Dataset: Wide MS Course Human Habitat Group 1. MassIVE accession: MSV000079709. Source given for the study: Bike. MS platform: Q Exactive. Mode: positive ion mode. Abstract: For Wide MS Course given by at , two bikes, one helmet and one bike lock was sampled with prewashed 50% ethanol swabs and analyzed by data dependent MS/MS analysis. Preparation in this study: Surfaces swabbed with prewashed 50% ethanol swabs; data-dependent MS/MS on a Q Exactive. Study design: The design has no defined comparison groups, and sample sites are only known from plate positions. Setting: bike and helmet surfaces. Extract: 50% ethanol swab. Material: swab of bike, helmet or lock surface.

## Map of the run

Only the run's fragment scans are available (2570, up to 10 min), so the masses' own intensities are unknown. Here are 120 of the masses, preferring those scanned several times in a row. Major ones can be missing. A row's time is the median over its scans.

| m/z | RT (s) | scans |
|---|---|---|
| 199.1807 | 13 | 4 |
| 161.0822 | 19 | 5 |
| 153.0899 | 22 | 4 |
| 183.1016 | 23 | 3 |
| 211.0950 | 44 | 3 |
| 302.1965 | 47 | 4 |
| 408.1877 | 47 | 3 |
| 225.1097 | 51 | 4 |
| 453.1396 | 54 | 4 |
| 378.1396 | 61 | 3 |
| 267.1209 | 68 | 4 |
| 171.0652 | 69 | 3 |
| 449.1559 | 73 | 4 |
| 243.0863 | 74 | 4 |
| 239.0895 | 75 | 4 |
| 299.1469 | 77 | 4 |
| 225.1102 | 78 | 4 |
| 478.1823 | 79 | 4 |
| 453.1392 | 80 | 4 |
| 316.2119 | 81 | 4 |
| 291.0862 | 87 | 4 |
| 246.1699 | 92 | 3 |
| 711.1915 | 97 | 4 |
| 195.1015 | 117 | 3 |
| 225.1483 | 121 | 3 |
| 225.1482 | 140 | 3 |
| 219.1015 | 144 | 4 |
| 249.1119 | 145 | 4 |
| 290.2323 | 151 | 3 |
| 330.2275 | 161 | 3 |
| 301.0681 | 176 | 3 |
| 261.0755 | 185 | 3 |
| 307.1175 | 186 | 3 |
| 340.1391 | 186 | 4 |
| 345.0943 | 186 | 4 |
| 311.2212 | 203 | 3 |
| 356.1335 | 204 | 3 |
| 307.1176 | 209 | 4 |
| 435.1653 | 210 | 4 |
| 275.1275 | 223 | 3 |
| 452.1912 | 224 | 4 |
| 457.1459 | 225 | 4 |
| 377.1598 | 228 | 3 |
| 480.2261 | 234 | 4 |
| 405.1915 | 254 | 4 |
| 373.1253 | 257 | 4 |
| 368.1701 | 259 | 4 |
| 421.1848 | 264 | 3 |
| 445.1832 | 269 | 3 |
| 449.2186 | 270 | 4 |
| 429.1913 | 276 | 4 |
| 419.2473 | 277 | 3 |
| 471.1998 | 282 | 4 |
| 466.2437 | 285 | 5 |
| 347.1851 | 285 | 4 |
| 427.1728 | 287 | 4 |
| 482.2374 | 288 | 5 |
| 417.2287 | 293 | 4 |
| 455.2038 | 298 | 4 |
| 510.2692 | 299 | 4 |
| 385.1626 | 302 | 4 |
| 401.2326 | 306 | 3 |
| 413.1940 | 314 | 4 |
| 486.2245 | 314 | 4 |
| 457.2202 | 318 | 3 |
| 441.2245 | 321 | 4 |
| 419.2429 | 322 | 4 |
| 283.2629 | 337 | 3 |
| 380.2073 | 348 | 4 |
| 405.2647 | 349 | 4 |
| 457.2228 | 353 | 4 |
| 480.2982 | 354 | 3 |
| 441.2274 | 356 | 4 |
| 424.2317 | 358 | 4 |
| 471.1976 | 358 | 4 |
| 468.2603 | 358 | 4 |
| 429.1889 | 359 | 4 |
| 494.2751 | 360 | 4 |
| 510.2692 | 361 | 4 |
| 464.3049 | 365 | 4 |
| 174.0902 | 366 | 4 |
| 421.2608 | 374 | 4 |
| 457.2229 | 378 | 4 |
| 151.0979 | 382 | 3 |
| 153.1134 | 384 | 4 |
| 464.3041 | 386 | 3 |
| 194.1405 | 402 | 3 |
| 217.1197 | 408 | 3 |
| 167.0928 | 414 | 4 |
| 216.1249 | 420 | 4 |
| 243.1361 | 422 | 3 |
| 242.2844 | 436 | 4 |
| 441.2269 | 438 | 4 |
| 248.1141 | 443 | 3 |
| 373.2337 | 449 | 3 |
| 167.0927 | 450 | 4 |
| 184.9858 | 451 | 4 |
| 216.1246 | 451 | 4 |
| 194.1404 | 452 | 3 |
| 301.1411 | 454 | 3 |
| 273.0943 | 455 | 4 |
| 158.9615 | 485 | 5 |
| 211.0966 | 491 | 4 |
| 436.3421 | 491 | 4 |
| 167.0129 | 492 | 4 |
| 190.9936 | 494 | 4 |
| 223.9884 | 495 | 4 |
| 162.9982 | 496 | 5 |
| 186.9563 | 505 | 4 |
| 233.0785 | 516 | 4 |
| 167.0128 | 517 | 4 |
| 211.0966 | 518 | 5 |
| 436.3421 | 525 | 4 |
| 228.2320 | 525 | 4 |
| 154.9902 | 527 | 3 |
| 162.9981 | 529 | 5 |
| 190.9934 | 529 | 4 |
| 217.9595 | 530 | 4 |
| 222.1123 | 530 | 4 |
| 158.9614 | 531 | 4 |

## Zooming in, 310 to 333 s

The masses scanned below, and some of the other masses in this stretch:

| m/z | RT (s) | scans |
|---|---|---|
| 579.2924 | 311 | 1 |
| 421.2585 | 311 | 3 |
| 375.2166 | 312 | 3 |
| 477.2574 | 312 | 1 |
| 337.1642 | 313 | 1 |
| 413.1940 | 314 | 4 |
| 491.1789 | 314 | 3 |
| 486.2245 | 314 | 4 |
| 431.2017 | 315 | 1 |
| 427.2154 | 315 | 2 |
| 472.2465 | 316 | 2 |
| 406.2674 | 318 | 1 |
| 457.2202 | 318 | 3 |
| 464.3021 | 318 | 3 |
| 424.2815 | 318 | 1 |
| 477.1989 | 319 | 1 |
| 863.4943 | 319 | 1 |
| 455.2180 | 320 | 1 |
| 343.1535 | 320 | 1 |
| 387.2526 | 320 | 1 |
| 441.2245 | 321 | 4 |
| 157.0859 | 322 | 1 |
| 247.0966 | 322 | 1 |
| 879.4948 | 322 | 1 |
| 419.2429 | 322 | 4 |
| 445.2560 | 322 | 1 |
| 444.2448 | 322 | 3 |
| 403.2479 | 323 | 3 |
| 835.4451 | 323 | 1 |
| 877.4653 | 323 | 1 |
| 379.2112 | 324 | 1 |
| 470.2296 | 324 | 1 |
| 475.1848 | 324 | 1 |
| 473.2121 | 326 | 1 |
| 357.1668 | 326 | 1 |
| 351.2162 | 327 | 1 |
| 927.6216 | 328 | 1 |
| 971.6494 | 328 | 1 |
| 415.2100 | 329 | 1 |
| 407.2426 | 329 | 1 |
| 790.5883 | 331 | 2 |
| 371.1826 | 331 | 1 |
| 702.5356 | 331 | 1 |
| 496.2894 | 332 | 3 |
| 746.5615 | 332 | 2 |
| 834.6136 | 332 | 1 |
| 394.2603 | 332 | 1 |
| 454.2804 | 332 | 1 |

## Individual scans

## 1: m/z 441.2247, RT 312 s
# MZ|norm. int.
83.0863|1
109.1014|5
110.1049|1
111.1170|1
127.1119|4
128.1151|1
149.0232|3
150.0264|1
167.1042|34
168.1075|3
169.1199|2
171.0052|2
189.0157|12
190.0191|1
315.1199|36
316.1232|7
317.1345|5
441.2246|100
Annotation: Ion C24H34NaO6+, likely [M+Na]+ of C24H34O6; structure open.
Assigned peaks:
109.1014 C8H13+
127.1119 C8H15O+
167.1042 C8H16NaO2+
169.1199 C8H18NaO2+
189.0157 C8H6NaO4+
315.1199 C16H20NaO5+ (loss of C8H14O)
317.1345 C16H22NaO5+ (loss of C8H12O)
441.2246 C24H34NaO6+ (precursor)
Structure candidates for C24H34O6 [M+Na]+, most likely first:
0.46 bis(2-ethyl-5-oxohexyl) benzene-1,2-dicarboxylate, CCC(CCC(C)=O)COC(=O)c1ccccc1C(=O)OCC(CC)CCC(C)=O
0.05 dioctanoyl benzene-1,2-dicarboxylate, CCCCCCCC(=O)OC(=O)c1ccccc1C(=O)OC(=O)CCCCCCC
0.04 bis(2-ethylhexanoyl) benzene-1,2-dicarboxylate, CCCCC(CC)C(=O)OC(=O)c1ccccc1C(=O)OC(=O)C(CC)CCCC
0.45 none of these

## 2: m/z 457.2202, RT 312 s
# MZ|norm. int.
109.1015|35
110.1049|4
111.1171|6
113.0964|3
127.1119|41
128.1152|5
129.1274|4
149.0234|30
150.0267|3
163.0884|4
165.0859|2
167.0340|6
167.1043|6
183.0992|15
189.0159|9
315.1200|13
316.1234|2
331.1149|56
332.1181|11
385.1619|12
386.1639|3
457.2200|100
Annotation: Tentative composition C24H34NaO7+.
Assigned peaks:
109.1015 C8H13+
111.1171 C8H15+
113.0964 C7H13O+
127.1119 C8H15O+
129.1274 C8H17O+
167.0340 C8H7O4+
167.1043 C8H16NaO2+
183.0992 C8H16NaO3+
189.0159 C8H6NaO4+
315.1200 C16H20NaO5+ (loss of C8H14O2)
331.1149 C16H20NaO6+ (loss of C8H14O)
385.1619 C20H26NaO6+ (loss of C4H8O)
457.2200 C24H34NaO7+ (precursor)

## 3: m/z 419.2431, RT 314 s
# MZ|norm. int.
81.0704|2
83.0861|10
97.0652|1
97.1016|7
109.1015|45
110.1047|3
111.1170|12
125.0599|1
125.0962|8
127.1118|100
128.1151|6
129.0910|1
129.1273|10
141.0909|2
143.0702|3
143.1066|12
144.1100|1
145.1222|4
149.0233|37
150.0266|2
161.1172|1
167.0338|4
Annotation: Comes out with scan 1, and together they fit one molecule, C24H34O6, as [M+Na]+ there and [M+H]+ here. That would make the ion C24H35O6+.
Assigned peaks:
83.0861 C6H11+
97.1016 C7H13+
109.1015 C8H13+
111.1170 C8H15+
127.1118 C8H15O+
129.1273 C8H17O+
143.1066 C8H15O2+
167.0338 C8H7O4+

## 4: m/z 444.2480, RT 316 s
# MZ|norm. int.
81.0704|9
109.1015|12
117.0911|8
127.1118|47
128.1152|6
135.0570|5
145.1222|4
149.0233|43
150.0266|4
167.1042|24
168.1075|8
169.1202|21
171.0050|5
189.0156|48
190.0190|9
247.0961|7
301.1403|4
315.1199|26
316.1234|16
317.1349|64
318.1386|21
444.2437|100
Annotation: By mass alone: 145.1222 C8H17O2+, 127.1118 C8H15O+, 117.0911 C6H13O2+, 109.1015 C8H13+, 81.0704 C6H9+.

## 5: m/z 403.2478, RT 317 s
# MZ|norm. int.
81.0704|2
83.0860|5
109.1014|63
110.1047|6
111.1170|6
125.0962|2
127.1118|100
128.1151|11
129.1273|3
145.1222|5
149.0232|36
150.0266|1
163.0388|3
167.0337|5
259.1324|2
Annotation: Tentative composition C24H35O5+. This ion alone may not settle the call.
Assigned peaks:
83.0860 C6H11+
109.1014 C8H13+
111.1170 C8H15+
127.1118 C8H15O+
145.1222 C8H17O2+
167.0337 C8H7O4+

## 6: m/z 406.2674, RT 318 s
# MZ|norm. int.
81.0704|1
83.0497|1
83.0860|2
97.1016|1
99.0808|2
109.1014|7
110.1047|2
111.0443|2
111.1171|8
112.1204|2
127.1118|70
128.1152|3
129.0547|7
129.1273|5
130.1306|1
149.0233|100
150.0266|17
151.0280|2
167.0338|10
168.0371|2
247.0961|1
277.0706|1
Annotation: By mass alone: 129.1273 C8H17O+, 129.0547 C6H9O3+, 127.1118 C8H15O+, 111.1171 C8H15+, 109.1014 C8H13+.

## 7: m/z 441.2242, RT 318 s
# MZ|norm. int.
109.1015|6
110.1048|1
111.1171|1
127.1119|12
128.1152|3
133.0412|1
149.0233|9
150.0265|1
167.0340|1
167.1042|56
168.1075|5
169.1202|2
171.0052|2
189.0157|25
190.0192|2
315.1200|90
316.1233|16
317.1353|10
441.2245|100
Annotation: Ion C24H34NaO6+, likely [M+Na]+ of C24H34O6; structure open.
Assigned peaks:
109.1015 C8H13+
127.1119 C8H15O+
167.1042 C8H16NaO2+
189.0157 C8H6NaO4+
315.1200 C16H20NaO5+ (loss of C8H14O)
317.1353 C16H22NaO5+ (loss of C8H12O)
441.2245 C24H34NaO6+ (precursor)
Structure candidates for C24H34O6 [M+Na]+, most likely first:
0.46 bis(2-ethyl-5-oxohexyl) benzene-1,2-dicarboxylate, CCC(CCC(C)=O)COC(=O)c1ccccc1C(=O)OCC(CC)CCC(C)=O
0.05 dioctanoyl benzene-1,2-dicarboxylate, CCCCCCCC(=O)OC(=O)c1ccccc1C(=O)OC(=O)CCCCCCC
0.04 bis(2-ethylhexanoyl) benzene-1,2-dicarboxylate, CCCCC(CC)C(=O)OC(=O)c1ccccc1C(=O)OC(=O)C(CC)CCCC
0.45 none of these

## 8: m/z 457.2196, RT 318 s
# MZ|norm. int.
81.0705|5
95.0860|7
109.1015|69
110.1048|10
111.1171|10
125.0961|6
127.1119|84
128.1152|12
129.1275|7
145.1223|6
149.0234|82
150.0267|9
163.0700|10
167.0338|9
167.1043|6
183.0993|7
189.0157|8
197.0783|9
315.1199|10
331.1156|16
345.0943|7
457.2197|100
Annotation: Tentative composition C24H34NaO7+.
Assigned peaks:
81.0705 C6H9+
95.0860 C7H11+
109.1015 C8H13+
111.1171 C8H15+
127.1119 C8H15O+
129.1275 C8H17O+
145.1223 C8H17O2+
167.0338 C8H7O4+
167.1043 C8H16NaO2+
183.0993 C8H16NaO3+
189.0157 C8H6NaO4+
197.0783 C8H14NaO4+
315.1199 C16H20NaO5+ (loss of C8H14O2)
331.1156 C16H20NaO6+ (loss of C8H14O)
345.0943 C16H18NaO7+ (loss of C8H16)
457.2197 C24H34NaO7+ (precursor)

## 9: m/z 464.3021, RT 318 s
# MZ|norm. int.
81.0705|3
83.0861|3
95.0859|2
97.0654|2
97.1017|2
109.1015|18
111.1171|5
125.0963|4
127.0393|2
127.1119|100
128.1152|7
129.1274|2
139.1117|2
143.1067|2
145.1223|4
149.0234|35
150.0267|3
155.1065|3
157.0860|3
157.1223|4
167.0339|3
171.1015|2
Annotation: Formula candidates: C26H42NO6+ 0.38. By mass alone: 127.1119 C8H15O+, 111.1171 C8H15+, 109.1015 C8H13+.

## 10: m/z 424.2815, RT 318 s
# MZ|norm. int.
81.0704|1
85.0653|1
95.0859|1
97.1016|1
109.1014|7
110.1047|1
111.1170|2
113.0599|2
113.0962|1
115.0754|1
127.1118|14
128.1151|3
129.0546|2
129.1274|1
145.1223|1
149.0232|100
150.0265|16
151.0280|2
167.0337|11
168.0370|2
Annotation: Formula candidates: C20H43NO6P+ 0.34. By mass alone: 127.1118 C8H15O+, 109.1014 C8H13+.

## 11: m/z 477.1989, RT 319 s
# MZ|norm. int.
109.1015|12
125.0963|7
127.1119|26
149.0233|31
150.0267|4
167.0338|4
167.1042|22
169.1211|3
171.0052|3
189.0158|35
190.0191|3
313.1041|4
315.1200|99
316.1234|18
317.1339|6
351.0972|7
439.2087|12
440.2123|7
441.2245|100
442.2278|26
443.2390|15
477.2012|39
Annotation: By mass alone: 127.1119 C8H15O+, 109.1015 C8H13+.

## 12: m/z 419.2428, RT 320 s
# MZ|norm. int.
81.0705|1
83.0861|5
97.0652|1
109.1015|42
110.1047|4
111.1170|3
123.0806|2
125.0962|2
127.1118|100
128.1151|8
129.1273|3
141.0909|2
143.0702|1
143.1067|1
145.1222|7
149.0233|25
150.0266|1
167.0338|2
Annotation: Comes out with scan 1, and together they fit one molecule, C24H34O6, as [M+Na]+ there and [M+H]+ here. So this ion is probably C24H35O6+.
Assigned peaks:
83.0861 C6H11+
109.1015 C8H13+
127.1118 C8H15O+
145.1222 C8H17O2+

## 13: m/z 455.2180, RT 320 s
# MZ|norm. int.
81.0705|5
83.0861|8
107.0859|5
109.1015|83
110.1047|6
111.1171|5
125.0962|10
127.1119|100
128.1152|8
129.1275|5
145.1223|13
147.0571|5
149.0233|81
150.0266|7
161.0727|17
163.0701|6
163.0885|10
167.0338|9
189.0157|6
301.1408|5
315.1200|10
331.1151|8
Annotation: By mass alone: 145.1223 C8H17O2+, 127.1119 C8H15O+, 111.1171 C8H15+, 109.1015 C8H13+, 107.0859 C8H11+, 83.0861 C6H11+, 81.0705 C6H9+.

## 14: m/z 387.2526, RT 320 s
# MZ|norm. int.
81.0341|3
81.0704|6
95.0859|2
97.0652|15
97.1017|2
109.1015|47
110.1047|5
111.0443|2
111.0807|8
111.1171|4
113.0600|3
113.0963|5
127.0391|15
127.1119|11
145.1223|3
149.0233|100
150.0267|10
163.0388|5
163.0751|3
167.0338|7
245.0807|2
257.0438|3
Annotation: Formula candidates: C24H35O4+ 0.84. Assuming C24H35O4+: fragments: 167.0338 C8H7O4+, 163.0388 C9H7O3+, 127.1119 C8H15O+, 127.0391 C6H7O3+, 113.0963 C7H13O+, 111.0807 C7H11O+, 109.1015 C8H13+, 97.0652 C6H9O+, 81.0704 C6H9+.

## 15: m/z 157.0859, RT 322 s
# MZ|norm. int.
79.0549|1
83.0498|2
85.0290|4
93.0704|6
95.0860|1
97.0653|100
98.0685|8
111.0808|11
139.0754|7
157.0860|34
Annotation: Ion formula C8H13O3+; adduct and structure open.
Assigned peaks:
85.0290 C4H5O2+ (loss of C4H8O)
93.0704 C7H9+ (loss of CH2O2 + H2O)
97.0653 C6H9O+ (loss of C2H4O2)
111.0808 C7H11O+ (loss of CH2O2)
139.0754 C8H11O2+ (loss of H2O)
157.0860 C8H13O3+ (precursor)

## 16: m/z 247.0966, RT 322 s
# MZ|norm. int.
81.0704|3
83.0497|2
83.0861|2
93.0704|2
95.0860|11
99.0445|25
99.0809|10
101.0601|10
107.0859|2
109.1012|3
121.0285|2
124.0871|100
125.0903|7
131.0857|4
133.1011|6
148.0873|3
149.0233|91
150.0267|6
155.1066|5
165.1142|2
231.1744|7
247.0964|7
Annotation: Ion C14H15O4+, likely [M+H]+ of C14H14O4; structure open.
Assigned peaks:
95.0860 C7H11+ (loss of C7H4O4)
99.0445 C5H7O2+ (loss of C9H8O2)
99.0809 C6H11O+ (loss of C8H4O3)
101.0601 C5H9O2+ (loss of C9H6O2)
131.0857 C10H11+ (loss of C4H4O4)
133.1011 C10H13+ (loss of C4H2O4)
247.0964 C14H15O4+ (precursor)
Structure candidates for C14H14O4 [M+H]+, most likely first:
0.27 Phthalofyne, C#CC(C)(CC)OC(=O)c1ccccc1C(=O)O
0.09 spiro[2,4-benzodioxepine-3,1'-cyclohexane]-1,5-dione, O=C1OC2(CCCCC2)OC(=O)c2ccccc21
0.06 O=C1OC2(CCCCC2)OC(=O)c2ccc1cc2
0.58 none of these

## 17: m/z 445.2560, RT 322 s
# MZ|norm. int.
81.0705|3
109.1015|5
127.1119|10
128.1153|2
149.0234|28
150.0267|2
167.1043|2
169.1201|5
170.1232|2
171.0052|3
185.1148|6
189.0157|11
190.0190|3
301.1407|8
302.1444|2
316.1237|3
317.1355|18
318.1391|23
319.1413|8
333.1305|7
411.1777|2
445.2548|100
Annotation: Ion formula C24H38NaO6+; adduct and structure open.
Assigned peaks:
81.0705 C6H9+
109.1015 C8H13+
127.1119 C8H15O+
167.1043 C8H16NaO2+
169.1201 C8H18NaO2+
185.1148 C8H18NaO3+
189.0157 C8H6NaO4+
301.1407 C16H22NaO4+ (loss of C8H16O2)
317.1355 C16H22NaO5+ (loss of C8H16O)
333.1305 C16H22NaO6+ (loss of C8H16)
445.2548 C24H38NaO6+ (precursor)

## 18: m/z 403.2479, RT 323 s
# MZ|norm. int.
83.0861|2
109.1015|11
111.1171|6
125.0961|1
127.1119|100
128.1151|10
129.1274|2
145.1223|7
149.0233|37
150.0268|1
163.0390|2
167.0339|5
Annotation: Ion C24H35O5+, likely [M+H]+ of C24H34O5; structure open. Class: Benzene and substituted derivatives. A better scan would help confirm this.
Assigned peaks:
109.1015 C8H13+
111.1171 C8H15+
127.1119 C8H15O+
145.1223 C8H17O2+
167.0339 C8H7O4+

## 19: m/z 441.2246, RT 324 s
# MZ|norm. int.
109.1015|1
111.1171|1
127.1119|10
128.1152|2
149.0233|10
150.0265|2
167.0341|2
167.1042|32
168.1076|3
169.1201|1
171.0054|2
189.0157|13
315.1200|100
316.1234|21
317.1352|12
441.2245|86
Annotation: Ion C24H34NaO6+, likely [M+Na]+ of C24H34O6; structure open.
Assigned peaks:
127.1119 C8H15O+
167.1042 C8H16NaO2+
189.0157 C8H6NaO4+
315.1200 C16H20NaO5+ (loss of C8H14O)
317.1352 C16H22NaO5+ (loss of C8H12O)
441.2245 C24H34NaO6+ (precursor)
Structure candidates for C24H34O6 [M+Na]+, most likely first:
0.46 bis(2-ethyl-5-oxohexyl) benzene-1,2-dicarboxylate, CCC(CCC(C)=O)COC(=O)c1ccccc1C(=O)OCC(CC)CCC(C)=O
0.05 dioctanoyl benzene-1,2-dicarboxylate, CCCCCCCC(=O)OC(=O)c1ccccc1C(=O)OC(=O)CCCCCCC
0.04 bis(2-ethylhexanoyl) benzene-1,2-dicarboxylate, CCCCC(CC)C(=O)OC(=O)c1ccccc1C(=O)OC(=O)C(CC)CCCC
0.45 none of these

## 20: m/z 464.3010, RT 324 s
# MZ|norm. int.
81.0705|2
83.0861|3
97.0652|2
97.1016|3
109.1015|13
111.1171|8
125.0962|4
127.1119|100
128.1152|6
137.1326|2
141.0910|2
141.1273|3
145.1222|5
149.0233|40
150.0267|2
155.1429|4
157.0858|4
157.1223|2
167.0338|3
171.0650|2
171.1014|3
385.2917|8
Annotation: Formula candidates: C26H42NO6+ 0.71. Assuming C26H42NO6+: assigned ions: 145.1222 C8H17O2+, 127.1119 C8H15O+, 111.1171 C8H15+, 109.1015 C8H13+.

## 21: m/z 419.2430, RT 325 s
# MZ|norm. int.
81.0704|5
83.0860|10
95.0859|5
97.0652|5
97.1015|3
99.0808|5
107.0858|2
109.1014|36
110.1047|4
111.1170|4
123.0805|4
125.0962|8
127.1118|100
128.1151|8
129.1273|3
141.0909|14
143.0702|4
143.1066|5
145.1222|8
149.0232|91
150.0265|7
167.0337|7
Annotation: This mass peaks at the same time as that of scan 1, and together they fit one molecule, C24H34O6, as [M+Na]+ there and [M+H]+ here. The ion is then C24H35O6+.
Assigned peaks:
81.0704 C6H9+
83.0860 C6H11+
95.0859 C7H11+
97.0652 C6H9O+
99.0808 C6H11O+
109.1014 C8H13+
111.1170 C8H15+
127.1118 C8H15O+
141.0909 C8H13O2+
143.1066 C8H15O2+
145.1222 C8H17O2+
167.0337 C8H7O4+

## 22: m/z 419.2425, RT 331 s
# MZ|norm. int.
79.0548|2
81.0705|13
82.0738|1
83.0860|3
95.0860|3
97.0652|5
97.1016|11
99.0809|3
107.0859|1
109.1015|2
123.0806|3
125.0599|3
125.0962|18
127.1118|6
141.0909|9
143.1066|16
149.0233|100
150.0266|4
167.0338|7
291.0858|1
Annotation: This mass peaks at the same time as that of scan 1, and the two masses fit one molecule, C24H34O6, as [M+Na]+ there and [M+H]+ here. So this ion is probably C24H35O6+.
Assigned peaks:
81.0705 C6H9+
97.0652 C6H9O+
97.1016 C7H13+
127.1118 C8H15O+
141.0909 C8H13O2+
143.1066 C8H15O2+
167.0338 C8H7O4+

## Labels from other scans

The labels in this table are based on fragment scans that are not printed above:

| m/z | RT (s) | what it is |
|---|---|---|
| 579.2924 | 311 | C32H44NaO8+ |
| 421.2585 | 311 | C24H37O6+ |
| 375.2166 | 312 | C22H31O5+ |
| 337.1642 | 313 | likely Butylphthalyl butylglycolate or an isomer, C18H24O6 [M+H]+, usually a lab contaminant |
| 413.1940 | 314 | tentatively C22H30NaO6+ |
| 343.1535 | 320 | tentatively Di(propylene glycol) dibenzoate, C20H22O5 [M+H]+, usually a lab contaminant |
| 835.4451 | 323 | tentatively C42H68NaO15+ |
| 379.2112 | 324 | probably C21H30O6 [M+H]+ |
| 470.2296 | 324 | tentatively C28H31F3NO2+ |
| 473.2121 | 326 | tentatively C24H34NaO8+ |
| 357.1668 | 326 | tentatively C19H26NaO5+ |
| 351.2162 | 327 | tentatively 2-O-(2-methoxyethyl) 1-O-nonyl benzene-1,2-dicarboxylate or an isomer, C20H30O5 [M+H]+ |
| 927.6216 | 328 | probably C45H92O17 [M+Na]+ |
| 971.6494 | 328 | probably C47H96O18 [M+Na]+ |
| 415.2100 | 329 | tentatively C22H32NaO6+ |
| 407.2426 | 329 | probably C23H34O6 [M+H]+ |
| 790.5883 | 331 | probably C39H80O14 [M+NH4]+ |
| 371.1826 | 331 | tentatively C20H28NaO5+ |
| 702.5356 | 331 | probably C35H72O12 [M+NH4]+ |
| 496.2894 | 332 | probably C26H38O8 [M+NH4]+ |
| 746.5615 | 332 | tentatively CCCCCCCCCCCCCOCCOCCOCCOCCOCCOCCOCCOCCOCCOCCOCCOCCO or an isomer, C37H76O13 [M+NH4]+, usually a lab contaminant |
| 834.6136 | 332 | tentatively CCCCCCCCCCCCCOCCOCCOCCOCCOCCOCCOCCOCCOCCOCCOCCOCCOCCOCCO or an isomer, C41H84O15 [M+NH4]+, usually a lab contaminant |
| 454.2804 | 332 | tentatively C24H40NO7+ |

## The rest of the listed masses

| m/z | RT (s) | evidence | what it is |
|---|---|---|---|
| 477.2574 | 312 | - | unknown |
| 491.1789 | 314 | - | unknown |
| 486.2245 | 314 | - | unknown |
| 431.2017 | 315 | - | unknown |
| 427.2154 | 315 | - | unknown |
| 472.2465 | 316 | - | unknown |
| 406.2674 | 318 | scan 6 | unknown |
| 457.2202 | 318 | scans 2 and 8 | tentatively C24H34NaO7+ |
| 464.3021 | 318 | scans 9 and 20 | unknown |
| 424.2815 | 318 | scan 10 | unknown |
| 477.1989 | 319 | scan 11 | unknown |
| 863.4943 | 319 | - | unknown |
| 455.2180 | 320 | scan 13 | unknown |
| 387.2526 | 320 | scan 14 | unknown |
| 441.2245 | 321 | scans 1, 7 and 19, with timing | probably [M+Na]+ of the molecule that gives 419.2429 (C24H34O6) |
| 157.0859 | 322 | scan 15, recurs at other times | C8H13O3+ (perhaps background, or a peak's tail) |
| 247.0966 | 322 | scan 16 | probably C14H14O4 [M+H]+ |
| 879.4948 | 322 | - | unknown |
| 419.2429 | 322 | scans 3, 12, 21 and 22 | probably C24H34O6 [M+H]+ |
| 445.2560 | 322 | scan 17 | C24H38NaO6+ |
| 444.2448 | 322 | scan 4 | unknown |
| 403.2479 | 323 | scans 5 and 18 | probably C24H34O5 [M+H]+ |
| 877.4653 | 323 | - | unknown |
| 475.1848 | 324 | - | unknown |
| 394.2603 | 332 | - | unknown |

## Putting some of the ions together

- At 322 s, 2 masses probably come from one molecule, C24H34O6: 419.2429 [M+H]+ and 441.2245 [M+Na]+.